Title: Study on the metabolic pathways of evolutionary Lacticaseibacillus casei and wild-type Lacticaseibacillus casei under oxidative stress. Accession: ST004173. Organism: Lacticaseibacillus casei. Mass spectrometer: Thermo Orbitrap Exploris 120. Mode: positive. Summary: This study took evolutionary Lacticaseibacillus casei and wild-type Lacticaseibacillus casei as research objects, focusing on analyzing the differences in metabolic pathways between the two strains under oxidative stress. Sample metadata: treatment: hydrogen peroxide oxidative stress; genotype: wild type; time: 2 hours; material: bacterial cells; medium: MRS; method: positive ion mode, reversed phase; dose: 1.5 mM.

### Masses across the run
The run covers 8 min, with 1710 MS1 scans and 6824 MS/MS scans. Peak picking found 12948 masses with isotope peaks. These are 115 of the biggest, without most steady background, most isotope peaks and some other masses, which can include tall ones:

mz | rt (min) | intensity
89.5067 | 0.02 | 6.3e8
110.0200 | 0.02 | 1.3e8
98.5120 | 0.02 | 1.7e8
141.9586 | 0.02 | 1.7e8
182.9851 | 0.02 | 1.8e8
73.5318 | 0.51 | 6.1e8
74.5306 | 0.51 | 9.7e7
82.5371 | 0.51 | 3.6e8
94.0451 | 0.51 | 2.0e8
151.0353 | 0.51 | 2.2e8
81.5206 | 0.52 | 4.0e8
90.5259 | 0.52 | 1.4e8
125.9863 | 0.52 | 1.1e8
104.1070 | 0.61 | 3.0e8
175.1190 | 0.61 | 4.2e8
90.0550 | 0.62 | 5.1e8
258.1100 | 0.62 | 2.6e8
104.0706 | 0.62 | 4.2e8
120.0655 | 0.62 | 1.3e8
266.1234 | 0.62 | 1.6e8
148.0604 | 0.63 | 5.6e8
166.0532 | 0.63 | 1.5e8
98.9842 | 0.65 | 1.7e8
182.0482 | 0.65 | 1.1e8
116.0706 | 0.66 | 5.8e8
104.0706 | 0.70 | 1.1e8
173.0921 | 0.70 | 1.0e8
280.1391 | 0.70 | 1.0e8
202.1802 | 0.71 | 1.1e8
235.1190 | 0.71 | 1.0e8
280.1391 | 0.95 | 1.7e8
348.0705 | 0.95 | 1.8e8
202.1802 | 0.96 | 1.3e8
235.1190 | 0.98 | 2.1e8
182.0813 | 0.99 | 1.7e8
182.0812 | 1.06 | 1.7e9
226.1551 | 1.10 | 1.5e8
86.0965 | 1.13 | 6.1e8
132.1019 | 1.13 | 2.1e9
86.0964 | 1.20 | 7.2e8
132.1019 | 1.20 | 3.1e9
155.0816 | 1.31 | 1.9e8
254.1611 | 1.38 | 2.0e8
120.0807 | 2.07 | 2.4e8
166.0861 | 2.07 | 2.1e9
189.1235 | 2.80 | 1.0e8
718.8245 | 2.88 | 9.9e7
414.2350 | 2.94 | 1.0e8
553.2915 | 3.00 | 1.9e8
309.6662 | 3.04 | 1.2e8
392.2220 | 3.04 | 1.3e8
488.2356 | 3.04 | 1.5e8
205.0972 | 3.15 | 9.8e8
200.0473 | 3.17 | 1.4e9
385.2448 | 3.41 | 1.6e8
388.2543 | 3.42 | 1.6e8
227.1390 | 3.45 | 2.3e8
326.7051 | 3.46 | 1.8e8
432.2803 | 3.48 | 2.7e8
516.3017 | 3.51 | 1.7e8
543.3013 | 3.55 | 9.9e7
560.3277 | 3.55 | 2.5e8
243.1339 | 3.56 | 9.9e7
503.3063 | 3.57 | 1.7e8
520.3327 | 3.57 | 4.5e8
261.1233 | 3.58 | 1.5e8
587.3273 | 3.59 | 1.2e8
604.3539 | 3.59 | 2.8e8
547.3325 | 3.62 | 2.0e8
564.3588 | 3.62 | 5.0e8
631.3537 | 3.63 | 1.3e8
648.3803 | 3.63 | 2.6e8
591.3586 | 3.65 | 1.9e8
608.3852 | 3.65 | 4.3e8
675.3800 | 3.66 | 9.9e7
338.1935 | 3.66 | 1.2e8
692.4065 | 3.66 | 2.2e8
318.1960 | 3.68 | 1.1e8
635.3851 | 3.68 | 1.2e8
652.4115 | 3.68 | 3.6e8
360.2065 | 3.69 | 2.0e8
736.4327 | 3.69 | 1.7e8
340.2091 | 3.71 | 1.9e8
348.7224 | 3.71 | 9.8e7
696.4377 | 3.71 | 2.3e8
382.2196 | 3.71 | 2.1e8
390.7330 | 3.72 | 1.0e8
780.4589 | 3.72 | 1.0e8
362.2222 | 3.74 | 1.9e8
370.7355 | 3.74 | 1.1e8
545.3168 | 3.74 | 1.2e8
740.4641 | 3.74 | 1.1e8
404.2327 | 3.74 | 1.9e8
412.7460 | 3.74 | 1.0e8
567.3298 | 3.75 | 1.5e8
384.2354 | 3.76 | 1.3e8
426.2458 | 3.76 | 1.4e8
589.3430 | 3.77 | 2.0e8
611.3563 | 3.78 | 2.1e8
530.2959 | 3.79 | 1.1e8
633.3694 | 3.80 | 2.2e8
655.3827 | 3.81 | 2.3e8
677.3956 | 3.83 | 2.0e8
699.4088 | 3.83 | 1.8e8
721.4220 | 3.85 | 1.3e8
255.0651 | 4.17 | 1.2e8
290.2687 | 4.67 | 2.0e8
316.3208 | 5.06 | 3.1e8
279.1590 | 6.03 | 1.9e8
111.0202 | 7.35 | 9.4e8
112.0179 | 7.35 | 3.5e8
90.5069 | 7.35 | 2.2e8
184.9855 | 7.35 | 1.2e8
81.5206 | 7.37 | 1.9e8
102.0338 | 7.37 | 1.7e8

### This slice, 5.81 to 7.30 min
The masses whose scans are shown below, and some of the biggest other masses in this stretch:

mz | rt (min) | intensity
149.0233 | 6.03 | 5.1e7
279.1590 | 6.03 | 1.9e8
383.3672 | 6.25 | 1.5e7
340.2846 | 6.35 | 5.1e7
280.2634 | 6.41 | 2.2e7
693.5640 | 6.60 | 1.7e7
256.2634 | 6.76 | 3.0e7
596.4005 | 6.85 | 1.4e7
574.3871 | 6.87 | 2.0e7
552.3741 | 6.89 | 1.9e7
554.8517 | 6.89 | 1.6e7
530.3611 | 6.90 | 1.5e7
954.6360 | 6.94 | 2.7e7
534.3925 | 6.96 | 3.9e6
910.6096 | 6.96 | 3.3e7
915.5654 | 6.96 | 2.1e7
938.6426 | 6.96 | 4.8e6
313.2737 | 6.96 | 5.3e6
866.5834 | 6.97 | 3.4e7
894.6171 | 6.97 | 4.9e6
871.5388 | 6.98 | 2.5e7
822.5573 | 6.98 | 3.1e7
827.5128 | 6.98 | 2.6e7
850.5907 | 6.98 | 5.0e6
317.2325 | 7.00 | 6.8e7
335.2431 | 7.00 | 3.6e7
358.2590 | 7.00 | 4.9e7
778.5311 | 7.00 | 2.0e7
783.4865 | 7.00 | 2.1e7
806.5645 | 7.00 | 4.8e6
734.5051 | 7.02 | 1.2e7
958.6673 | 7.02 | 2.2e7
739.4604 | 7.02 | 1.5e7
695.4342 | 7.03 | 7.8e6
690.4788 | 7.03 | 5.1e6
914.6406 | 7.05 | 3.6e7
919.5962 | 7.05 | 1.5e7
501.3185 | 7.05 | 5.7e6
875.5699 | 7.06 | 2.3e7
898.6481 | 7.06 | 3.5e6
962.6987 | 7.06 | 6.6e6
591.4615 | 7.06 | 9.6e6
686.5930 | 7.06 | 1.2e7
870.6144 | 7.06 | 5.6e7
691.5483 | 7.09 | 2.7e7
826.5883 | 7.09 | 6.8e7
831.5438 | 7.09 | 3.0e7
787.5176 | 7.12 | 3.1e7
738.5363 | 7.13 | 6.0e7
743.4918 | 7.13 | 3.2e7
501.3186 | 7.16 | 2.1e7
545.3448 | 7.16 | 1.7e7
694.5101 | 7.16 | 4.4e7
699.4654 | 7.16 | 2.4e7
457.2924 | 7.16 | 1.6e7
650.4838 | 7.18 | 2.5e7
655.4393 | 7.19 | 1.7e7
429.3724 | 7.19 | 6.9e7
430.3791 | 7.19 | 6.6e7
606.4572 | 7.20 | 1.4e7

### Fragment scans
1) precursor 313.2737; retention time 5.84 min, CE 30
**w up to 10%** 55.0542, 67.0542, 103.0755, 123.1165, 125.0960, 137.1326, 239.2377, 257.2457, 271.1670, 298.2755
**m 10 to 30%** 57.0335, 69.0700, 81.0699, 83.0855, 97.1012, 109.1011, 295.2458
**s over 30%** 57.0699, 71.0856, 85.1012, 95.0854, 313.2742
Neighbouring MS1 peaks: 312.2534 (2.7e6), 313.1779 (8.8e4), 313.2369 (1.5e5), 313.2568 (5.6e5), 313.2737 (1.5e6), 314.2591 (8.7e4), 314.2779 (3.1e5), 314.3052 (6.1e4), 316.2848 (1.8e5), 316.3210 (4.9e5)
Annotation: Ion formula C19H37O3+; adduct and structure open. Likely class: Glycerolipids.
Assigned peaks: 55.0542 C4H7+ | 57.0335 C3H5O+ | 57.0699 C4H9+ | 67.0542 C5H7+ | 69.0700 C5H9+ | 71.0856 C5H11+ | 81.0699 C6H9+ | 83.0855 C6H11+ | 85.1012 C6H13+ | 95.0854 C7H11+ | 97.1012 C7H13+ | 103.0755 C5H11O2+ | 109.1011 C8H13+ | 123.1165 C9H15+ | 125.0960 C8H13O+ | 137.1326 C10H17+ | 239.2377 C16H31O+ loss of C3H6O2 | 313.2742 precursor

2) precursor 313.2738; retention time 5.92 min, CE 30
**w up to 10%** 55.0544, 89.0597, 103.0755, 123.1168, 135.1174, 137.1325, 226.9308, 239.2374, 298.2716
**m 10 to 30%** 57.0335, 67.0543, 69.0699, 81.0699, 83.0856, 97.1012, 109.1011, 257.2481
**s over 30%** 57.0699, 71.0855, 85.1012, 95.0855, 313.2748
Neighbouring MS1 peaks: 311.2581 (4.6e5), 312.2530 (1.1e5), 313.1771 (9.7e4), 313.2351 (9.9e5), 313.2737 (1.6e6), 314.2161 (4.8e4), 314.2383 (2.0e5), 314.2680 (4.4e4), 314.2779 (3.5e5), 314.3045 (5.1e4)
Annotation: Ion formula C19H37O3+; adduct and structure open. Likely class: Glycerolipids.
Assigned peaks: 55.0544 C4H7+ | 57.0335 C3H5O+ | 57.0699 C4H9+ | 67.0543 C5H7+ | 69.0699 C5H9+ | 71.0855 C5H11+ | 81.0699 C6H9+ | 83.0856 C6H11+ | 85.1012 C6H13+ | 95.0855 C7H11+ | 97.1012 C7H13+ | 103.0755 C5H11O2+ | 109.1011 C8H13+ | 123.1168 C9H15+ | 135.1174 C10H15+ | 137.1325 C10H17+ | 239.2374 C16H31O+ loss of C3H6O2 | 257.2481 C16H33O2+ loss of C3H4O | 313.2748 precursor

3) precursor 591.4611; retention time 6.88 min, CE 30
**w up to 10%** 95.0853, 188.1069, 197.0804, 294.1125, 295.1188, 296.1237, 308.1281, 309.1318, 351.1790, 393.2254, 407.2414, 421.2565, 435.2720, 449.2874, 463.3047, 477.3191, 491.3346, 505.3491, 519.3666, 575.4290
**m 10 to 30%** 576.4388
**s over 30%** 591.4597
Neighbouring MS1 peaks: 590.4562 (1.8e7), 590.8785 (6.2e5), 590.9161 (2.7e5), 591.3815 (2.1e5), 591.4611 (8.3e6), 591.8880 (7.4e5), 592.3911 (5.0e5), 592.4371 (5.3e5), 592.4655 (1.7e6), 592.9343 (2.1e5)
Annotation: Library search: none. No confident formula. Low-mass fragments fit 95.0853 C7H11+.

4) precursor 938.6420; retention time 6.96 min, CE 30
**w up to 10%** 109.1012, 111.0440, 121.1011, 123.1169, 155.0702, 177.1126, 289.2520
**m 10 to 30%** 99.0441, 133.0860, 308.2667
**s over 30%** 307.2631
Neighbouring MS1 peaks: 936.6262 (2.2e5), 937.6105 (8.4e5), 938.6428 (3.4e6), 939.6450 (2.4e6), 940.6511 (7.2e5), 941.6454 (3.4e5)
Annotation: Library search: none. No confident formula. Low-mass fragments fit 155.0702 C8H11O3+, 133.0860 C6H13O3+, 111.0440 C6H7O2+, 109.1012 C8H13+, 99.0441 C5H7O2+.

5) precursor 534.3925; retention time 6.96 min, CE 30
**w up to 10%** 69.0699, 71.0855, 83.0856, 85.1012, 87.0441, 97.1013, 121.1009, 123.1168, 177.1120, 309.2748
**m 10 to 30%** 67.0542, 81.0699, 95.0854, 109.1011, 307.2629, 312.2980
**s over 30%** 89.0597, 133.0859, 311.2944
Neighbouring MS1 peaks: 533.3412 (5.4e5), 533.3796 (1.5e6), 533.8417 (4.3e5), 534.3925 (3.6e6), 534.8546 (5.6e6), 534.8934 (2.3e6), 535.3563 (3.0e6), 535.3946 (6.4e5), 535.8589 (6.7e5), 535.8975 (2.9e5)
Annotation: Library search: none. Formula candidates: C28H57NO6P+ 0.28. Low-mass fragments fit 133.0859 C6H13O3+, 123.1168 C9H15+, 109.1011 C8H13+, 95.0854 C7H11+, 89.0597 C4H9O2+, 87.0441 C4H7O2+, 83.0856 C6H11+, 81.0699 C6H9+, 69.0699 C5H9+, 67.0542 C5H7+. The spectrum may be mixed.

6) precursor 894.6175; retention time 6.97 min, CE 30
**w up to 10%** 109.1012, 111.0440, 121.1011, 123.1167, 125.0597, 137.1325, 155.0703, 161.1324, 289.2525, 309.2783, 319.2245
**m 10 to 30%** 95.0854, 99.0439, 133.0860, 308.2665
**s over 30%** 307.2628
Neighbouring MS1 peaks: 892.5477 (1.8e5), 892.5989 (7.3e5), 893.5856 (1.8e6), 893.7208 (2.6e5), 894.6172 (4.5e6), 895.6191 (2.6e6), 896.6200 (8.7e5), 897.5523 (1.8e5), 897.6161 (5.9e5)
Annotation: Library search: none. No confident formula. Low-mass fragments fit 155.0703 C8H11O3+, 133.0860 C6H13O3+, 111.0440 C6H7O2+, 109.1012 C8H13+, 99.0439 C5H7O2+, 95.0854 C7H11+.

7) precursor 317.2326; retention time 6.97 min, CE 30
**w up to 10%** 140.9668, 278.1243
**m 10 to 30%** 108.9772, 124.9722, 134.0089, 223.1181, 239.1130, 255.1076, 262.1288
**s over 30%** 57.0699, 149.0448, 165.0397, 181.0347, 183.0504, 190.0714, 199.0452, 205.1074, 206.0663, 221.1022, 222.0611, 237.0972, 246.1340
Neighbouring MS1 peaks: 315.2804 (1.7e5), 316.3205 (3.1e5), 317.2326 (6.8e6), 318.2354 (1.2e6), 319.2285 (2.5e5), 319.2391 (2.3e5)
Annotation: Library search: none. No confident formula. Low-mass fragments fit 149.0448 C5H9O5+, 57.0699 C4H9+.

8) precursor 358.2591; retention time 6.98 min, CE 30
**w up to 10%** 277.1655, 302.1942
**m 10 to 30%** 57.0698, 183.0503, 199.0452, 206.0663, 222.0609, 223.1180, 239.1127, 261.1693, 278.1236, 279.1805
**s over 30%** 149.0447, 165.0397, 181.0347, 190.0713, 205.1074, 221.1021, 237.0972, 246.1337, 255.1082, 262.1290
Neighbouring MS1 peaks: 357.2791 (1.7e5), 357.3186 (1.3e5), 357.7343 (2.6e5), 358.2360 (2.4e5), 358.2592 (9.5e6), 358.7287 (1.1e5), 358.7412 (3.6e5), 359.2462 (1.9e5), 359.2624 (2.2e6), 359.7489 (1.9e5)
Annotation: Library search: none. No confident formula. Low-mass fragments fit 149.0447 C5H9O5+, 57.0698 C4H9+.

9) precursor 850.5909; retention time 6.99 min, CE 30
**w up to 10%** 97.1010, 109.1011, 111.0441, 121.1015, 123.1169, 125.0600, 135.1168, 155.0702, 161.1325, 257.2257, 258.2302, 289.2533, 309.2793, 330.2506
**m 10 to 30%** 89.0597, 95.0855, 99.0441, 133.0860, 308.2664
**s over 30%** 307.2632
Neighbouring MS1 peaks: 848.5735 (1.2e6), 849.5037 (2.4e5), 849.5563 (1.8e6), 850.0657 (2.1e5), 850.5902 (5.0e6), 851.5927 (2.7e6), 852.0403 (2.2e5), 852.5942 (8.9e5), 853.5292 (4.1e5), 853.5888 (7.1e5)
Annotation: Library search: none. No confident formula. Low-mass fragments fit 155.0702 C8H11O3+, 133.0860 C6H13O3+, 111.0441 C6H7O2+, 109.1011 C8H13+, 99.0441 C5H7O2+, 95.0855 C7H11+, 89.0597 C4H9O2+.

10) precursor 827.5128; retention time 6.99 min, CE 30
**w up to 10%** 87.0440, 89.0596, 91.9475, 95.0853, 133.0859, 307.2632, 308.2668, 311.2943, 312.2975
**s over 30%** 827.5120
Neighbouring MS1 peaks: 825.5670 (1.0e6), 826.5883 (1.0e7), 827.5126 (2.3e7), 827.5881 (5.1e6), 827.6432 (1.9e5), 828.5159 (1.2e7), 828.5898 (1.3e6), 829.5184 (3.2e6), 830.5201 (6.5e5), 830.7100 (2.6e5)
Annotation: C42H76NaO14+; most likely C42H76O14 as [M+Na]+. No structure assigned. Another ion of the same compound would help confirm this.
Assigned peaks: 87.0440 C4H7O2+ | 89.0596 C4H9O2+ | 95.0853 C7H11+ | 133.0859 C6H13O3+ | 307.2632 C20H35O2+ | 311.2943 C20H39O2+ | 827.5120 precursor

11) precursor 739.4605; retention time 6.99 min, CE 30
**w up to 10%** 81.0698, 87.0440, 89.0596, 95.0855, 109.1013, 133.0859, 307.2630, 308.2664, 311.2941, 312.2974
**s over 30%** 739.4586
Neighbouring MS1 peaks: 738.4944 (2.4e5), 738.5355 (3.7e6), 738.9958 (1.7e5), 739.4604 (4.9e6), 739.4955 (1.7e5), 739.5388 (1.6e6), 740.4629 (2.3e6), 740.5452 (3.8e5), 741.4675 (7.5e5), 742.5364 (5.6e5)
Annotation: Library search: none. No confident formula. Low-mass fragments fit 133.0859 C6H13O3+, 109.1013 C8H13+, 95.0855 C7H11+, 89.0596 C4H9O2+, 87.0440 C4H7O2+, 81.0698 C6H9+.

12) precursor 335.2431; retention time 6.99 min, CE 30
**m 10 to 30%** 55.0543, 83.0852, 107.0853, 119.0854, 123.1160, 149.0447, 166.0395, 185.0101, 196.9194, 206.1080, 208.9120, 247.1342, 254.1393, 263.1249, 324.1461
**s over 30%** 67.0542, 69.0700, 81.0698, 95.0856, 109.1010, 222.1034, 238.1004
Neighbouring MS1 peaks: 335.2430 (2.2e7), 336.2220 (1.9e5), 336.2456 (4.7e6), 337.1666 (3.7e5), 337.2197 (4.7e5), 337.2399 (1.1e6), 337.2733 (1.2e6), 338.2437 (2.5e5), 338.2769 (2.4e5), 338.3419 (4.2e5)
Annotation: Ion formula probably C17H35O6+.
Assigned peaks: 55.0543 C4H7+ | 67.0542 C5H7+ | 69.0700 C5H9+ | 81.0698 C6H9+ | 83.0852 C6H11+ | 95.0856 C7H11+ | 107.0853 C8H11+ | 109.1010 C8H13+ | 119.0854 C9H11+ | 123.1160 C9H15+ | 149.0447 C5H9O5+

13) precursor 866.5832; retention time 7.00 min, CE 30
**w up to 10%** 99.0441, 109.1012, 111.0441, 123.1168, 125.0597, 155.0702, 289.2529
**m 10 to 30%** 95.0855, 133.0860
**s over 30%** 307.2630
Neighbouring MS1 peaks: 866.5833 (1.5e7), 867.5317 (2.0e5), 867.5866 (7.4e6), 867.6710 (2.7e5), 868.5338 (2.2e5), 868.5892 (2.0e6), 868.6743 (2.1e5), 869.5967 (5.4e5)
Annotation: Ion formula probably C44H84NO15+.
Assigned peaks: 95.0855 C7H11+ | 99.0441 C5H7O2+ | 109.1012 C8H13+ | 111.0441 C6H7O2+ | 133.0860 C6H13O3+ | 155.0702 C8H11O3+ | 307.2630 C20H35O2+

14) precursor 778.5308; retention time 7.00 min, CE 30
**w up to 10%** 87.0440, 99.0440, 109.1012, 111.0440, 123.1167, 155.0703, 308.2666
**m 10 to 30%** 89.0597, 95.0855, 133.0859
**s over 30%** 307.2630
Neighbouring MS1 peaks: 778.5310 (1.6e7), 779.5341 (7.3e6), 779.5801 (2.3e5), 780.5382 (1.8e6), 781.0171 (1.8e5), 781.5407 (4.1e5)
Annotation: Ion formula probably C40H76NO13+.
Assigned peaks: 87.0440 C4H7O2+ | 89.0597 C4H9O2+ | 95.0855 C7H11+ | 99.0440 C5H7O2+ | 109.1012 C8H13+ | 111.0440 C6H7O2+ | 133.0859 C6H13O3+ | 155.0703 C8H11O3+ | 307.2630 C20H35O2+

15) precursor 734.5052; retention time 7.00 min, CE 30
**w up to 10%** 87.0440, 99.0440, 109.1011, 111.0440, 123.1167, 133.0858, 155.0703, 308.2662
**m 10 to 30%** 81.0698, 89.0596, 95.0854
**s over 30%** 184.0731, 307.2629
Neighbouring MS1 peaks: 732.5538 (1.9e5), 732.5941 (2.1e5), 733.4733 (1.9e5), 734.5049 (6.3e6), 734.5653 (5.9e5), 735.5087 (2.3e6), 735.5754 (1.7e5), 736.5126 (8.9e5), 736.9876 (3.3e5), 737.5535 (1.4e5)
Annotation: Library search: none. No confident formula. Low-mass fragments fit 133.0858 C6H13O3+, 111.0440 C6H7O2+, 109.1011 C8H13+, 99.0440 C5H7O2+, 95.0854 C7H11+, 89.0596 C4H9O2+, 87.0440 C4H7O2+, 81.0698 C6H9+.

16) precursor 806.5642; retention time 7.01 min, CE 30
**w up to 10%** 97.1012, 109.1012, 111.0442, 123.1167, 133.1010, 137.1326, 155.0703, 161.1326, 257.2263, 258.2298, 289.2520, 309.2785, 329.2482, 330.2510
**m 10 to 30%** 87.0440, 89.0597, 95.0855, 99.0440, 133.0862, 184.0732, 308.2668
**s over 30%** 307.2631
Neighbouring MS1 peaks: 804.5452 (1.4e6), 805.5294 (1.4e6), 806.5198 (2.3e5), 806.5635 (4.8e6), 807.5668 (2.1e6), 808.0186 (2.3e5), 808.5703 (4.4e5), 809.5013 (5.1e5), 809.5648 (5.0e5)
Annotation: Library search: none. No confident formula. Low-mass fragments fit 161.1326 C12H17+, 155.0703 C8H11O3+, 133.0862 C6H13O3+, 123.1167 C9H15+, 111.0442 C6H7O2+, 109.1012 C8H13+, 99.0440 C5H7O2+, 95.0855 C7H11+, 89.0597 C4H9O2+, 87.0440 C4H7O2+.

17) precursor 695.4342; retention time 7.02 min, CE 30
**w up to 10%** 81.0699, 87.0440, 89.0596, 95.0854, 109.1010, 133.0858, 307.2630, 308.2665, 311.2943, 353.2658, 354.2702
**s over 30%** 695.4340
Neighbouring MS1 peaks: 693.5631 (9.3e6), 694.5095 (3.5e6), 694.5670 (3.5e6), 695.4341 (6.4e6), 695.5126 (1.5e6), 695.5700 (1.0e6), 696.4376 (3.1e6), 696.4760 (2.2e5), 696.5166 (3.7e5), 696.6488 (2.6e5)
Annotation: Ion formula probably C36H64NaO11+. Another ion of the same compound would help confirm this.
Assigned peaks: 81.0699 C6H9+ | 87.0440 C4H7O2+ | 89.0596 C4H9O2+ | 95.0854 C7H11+ | 109.1010 C8H13+ | 133.0858 C6H13O3+ | 307.2630 C20H35O2+ | 311.2943 C20H39O2+ | 353.2658 C19H38NaO4+ | 695.4340 precursor

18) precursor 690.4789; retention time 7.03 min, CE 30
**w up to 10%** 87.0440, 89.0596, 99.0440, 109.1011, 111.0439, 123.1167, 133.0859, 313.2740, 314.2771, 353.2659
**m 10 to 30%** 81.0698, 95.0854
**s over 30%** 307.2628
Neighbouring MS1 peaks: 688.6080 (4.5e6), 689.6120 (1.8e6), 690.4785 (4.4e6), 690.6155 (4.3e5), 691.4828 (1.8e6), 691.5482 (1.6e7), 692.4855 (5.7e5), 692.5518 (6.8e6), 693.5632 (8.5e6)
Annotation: C36H68NO11+; most likely C36H64O11 as [M+NH4]+. No structure assigned.
Assigned peaks: 81.0698 C6H9+ | 87.0440 C4H7O2+ | 89.0596 C4H9O2+ | 95.0854 C7H11+ | 99.0440 C5H7O2+ | 109.1011 C8H13+ | 111.0439 C6H7O2+ | 123.1167 C9H15+ | 133.0859 C6H13O3+ | 307.2628 C20H35O2+ | 313.2740 C19H37O3+

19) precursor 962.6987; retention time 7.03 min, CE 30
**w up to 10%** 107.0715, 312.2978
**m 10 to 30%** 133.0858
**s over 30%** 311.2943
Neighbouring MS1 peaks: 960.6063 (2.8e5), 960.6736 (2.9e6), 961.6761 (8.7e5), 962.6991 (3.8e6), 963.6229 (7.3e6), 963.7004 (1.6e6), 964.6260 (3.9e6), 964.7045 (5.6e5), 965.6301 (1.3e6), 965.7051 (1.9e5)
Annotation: C48H100NO17+; most likely C48H96O17 as [M+NH4]+. No structure assigned.
Structure candidates for C48H96O17 [M+NH4]+, most likely first: CCCCCCCCCCCCCCCCCC(=O)OCCOCCOCCOCCOCCOCCOCCOCCOCCOCCOCCOCCOCCOCCOCCO (in silico) 0.16 | something else 0.84
Assigned peaks: 133.0858 C6H13O3+ | 311.2943 C20H39O2+

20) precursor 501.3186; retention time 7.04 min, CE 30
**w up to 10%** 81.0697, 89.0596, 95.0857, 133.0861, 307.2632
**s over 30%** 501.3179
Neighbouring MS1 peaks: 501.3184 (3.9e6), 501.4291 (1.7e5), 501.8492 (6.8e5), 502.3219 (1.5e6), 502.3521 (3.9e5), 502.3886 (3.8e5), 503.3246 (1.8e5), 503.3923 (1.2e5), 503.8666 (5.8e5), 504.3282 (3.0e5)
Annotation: C28H46NaO6+; most likely C28H46O6 as [M+Na]+. No structure assigned. Likely class: Prenol lipids. Another ion of the same compound would help confirm this.
Assigned peaks: 81.0697 C6H9+ | 95.0857 C7H11+ | 307.2632 C20H35O2+ | 501.3179 precursor

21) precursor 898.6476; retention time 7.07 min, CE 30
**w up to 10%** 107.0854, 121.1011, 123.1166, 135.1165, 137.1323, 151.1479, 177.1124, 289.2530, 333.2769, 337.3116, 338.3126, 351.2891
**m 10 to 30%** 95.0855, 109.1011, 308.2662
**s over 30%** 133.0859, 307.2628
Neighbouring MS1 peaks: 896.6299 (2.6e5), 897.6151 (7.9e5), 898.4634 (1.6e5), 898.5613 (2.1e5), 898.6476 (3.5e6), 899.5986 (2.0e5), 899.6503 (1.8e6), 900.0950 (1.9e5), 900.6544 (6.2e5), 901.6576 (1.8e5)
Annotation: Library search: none. No confident formula. Low-mass fragments fit 133.0859 C6H13O3+, 123.1166 C9H15+, 109.1011 C8H13+, 95.0855 C7H11+.

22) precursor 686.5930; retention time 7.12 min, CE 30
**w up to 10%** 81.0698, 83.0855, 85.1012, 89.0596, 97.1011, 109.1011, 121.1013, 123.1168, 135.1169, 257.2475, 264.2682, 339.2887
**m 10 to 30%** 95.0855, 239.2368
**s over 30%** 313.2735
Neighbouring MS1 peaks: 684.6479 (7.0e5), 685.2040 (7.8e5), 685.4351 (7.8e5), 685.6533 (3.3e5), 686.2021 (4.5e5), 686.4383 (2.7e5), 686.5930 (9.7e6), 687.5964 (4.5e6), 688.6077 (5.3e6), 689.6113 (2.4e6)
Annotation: Ion formula probably C40H80NO7+. Likely class: Glycerolipids.
Assigned peaks: 81.0698 C6H9+ | 83.0855 C6H11+ | 85.1012 C6H13+ | 95.0855 C7H11+ | 97.1011 C7H13+ | 109.1011 C8H13+ | 123.1168 C9H15+ | 239.2368 C16H31O+ | 264.2682 C18H34N+ | 313.2735 C19H37O3+

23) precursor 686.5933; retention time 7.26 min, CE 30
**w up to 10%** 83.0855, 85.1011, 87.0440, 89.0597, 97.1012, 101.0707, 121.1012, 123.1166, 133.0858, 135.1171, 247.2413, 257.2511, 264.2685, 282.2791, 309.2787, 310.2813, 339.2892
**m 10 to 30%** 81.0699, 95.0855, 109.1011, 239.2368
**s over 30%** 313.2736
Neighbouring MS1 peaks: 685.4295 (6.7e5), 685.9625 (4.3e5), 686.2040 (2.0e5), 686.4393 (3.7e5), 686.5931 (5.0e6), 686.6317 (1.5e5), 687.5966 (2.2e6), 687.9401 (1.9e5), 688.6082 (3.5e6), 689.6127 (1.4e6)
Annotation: Ion formula probably C40H80NO7+. Likely class: Glycerolipids.
Assigned peaks: 81.0699 C6H9+ | 83.0855 C6H11+ | 85.1011 C6H13+ | 95.0855 C7H11+ | 97.1012 C7H13+ | 109.1011 C8H13+ | 123.1166 C9H15+ | 239.2368 C16H31O+ | 264.2685 C18H34N+ | 282.2791 C18H36NO+ | 309.2787 C20H37O2+ | 313.2736 C19H37O3+ | 339.2892 C21H39O3+

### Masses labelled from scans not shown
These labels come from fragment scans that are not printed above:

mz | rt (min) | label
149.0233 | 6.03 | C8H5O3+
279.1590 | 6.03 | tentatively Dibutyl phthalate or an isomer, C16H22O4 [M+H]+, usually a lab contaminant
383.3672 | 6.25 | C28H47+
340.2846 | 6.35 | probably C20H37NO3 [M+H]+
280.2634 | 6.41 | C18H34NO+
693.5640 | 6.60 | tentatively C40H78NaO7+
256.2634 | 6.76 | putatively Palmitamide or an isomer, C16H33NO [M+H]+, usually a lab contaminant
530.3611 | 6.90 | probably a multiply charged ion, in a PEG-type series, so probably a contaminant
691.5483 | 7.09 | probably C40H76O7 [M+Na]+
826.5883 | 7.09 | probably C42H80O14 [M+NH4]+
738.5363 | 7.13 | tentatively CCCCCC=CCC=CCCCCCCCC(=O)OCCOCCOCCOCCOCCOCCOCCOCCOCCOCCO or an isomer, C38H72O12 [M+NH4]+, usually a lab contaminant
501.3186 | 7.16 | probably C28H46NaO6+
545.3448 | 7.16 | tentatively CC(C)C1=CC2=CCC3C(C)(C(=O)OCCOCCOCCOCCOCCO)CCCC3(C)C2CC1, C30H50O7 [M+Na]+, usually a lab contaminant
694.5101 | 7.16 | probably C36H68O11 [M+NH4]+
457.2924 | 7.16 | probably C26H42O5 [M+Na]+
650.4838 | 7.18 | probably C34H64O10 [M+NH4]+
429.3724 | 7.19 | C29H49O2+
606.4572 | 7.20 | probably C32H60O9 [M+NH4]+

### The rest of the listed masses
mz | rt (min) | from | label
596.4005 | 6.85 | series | probably an ethoxylated polymer, one of a series with steps of C2H4O
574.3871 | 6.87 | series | probably an ethoxylated polymer, one of a series with steps of C2H4O
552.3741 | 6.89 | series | probably an ethoxylated polymer, one of a series with steps of C2H4O
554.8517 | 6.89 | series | probably an ethoxylated polymer, one of a series with steps of C2H4O
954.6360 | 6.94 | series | probably an ethoxylated polymer, one of a series with steps of C2H4O
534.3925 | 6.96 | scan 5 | unknown
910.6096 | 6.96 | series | probably an ethoxylated polymer, one of a series with steps of C2H4O
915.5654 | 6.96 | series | probably an ethoxylated polymer, one of a series with steps of C2H4O
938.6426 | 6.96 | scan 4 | unknown
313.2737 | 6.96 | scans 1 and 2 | C19H37O3+
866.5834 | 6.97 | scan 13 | tentatively C44H84NO15+, in a PEG-type series, so probably a contaminant
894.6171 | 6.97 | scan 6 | unknown
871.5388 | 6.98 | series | probably an ethoxylated polymer, one of a series with steps of C2H4O
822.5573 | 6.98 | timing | probably [M+NH4]+ of the molecule that gives 827.5128 (C42H76O14), in a PEG-type series, so probably a contaminant
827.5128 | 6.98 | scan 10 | probably C42H76O14 [M+Na]+, in a PEG-type series, so probably a contaminant
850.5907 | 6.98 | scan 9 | unknown
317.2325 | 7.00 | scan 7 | unknown
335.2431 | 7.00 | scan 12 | tentatively C17H35O6+
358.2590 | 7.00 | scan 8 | unknown
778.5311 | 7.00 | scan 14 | tentatively C40H76NO13+, in a PEG-type series, so probably a contaminant
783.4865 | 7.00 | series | probably an ethoxylated polymer, one of a series with steps of C2H4O
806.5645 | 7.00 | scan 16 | unknown
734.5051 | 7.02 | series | probably an ethoxylated polymer, one of a series with steps of C2H4O
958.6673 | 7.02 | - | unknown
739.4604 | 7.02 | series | probably an ethoxylated polymer, one of a series with steps of C2H4O
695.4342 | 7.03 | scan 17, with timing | probably [M+Na]+ of the molecule that gives 690.4788 (C36H64O11)
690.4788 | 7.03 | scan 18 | probably C36H64O11 [M+NH4]+
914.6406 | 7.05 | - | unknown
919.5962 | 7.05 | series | probably an ethoxylated polymer, one of a series with steps of C2H4O
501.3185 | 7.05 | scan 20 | probably C28H46O6 [M+Na]+
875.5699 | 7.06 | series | probably an ethoxylated polymer, one of a series with steps of C2H4O
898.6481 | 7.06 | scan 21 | unknown
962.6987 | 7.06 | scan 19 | probably C48H96O17 [M+NH4]+
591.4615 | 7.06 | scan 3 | unknown
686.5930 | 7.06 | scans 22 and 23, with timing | probably [M+NH4]+ of the molecule that gives 691.5483 (C40H76O7)
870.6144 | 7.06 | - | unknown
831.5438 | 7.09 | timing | probably [M+Na]+ of the molecule that gives 826.5883 (C42H80O14)
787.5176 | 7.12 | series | probably an ethoxylated polymer, one of a series with steps of C2H4O
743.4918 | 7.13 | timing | probably [M+Na]+ of the molecule that gives 738.5363 (C38H72O12), usually a lab contaminant
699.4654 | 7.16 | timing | probably [M+Na]+ of the molecule that gives 694.5101 (C36H68O11)
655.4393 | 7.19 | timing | probably [M+Na]+ of the molecule that gives 650.4838 (C34H64O10)
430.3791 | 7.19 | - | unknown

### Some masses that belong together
- At 6.98 min, 2 masses probably come from one molecule, C42H76O14, in a PEG-type series, so probably a contaminant: 827.5128 [M+Na]+ and 822.5573 [M+NH4]+.
- At 7.03 min, 2 masses probably come from one molecule, C36H64O11: 690.4788 [M+NH4]+ and 695.4342 [M+Na]+.
- At 7.09 min, 2 masses probably come from one molecule, C42H80O14: 826.5883 [M+NH4]+ and 831.5438 [M+Na]+.
- At 7.09 min, 2 masses probably come from one molecule, C40H76O7: 691.5483 [M+Na]+ and 686.5930 [M+NH4]+.
- At 7.13 min, 2 masses probably come from one molecule, tentatively CCCCCC=CCC=CCCCCCCCC(=O)OCCOCCOCCOCCOCCOCCOCCOCCOCCOCCO or an isomer (C38H72O12), usually a lab contaminant: 738.5363 [M+NH4]+ and 743.4918 [M+Na]+.
- At 7.16 min, 2 masses probably come from one molecule, C36H68O11: 694.5101 [M+NH4]+ and 699.4654 [M+Na]+.
- At 7.18 min, 2 masses probably come from one molecule, C34H64O10: 650.4838 [M+NH4]+ and 655.4393 [M+Na]+.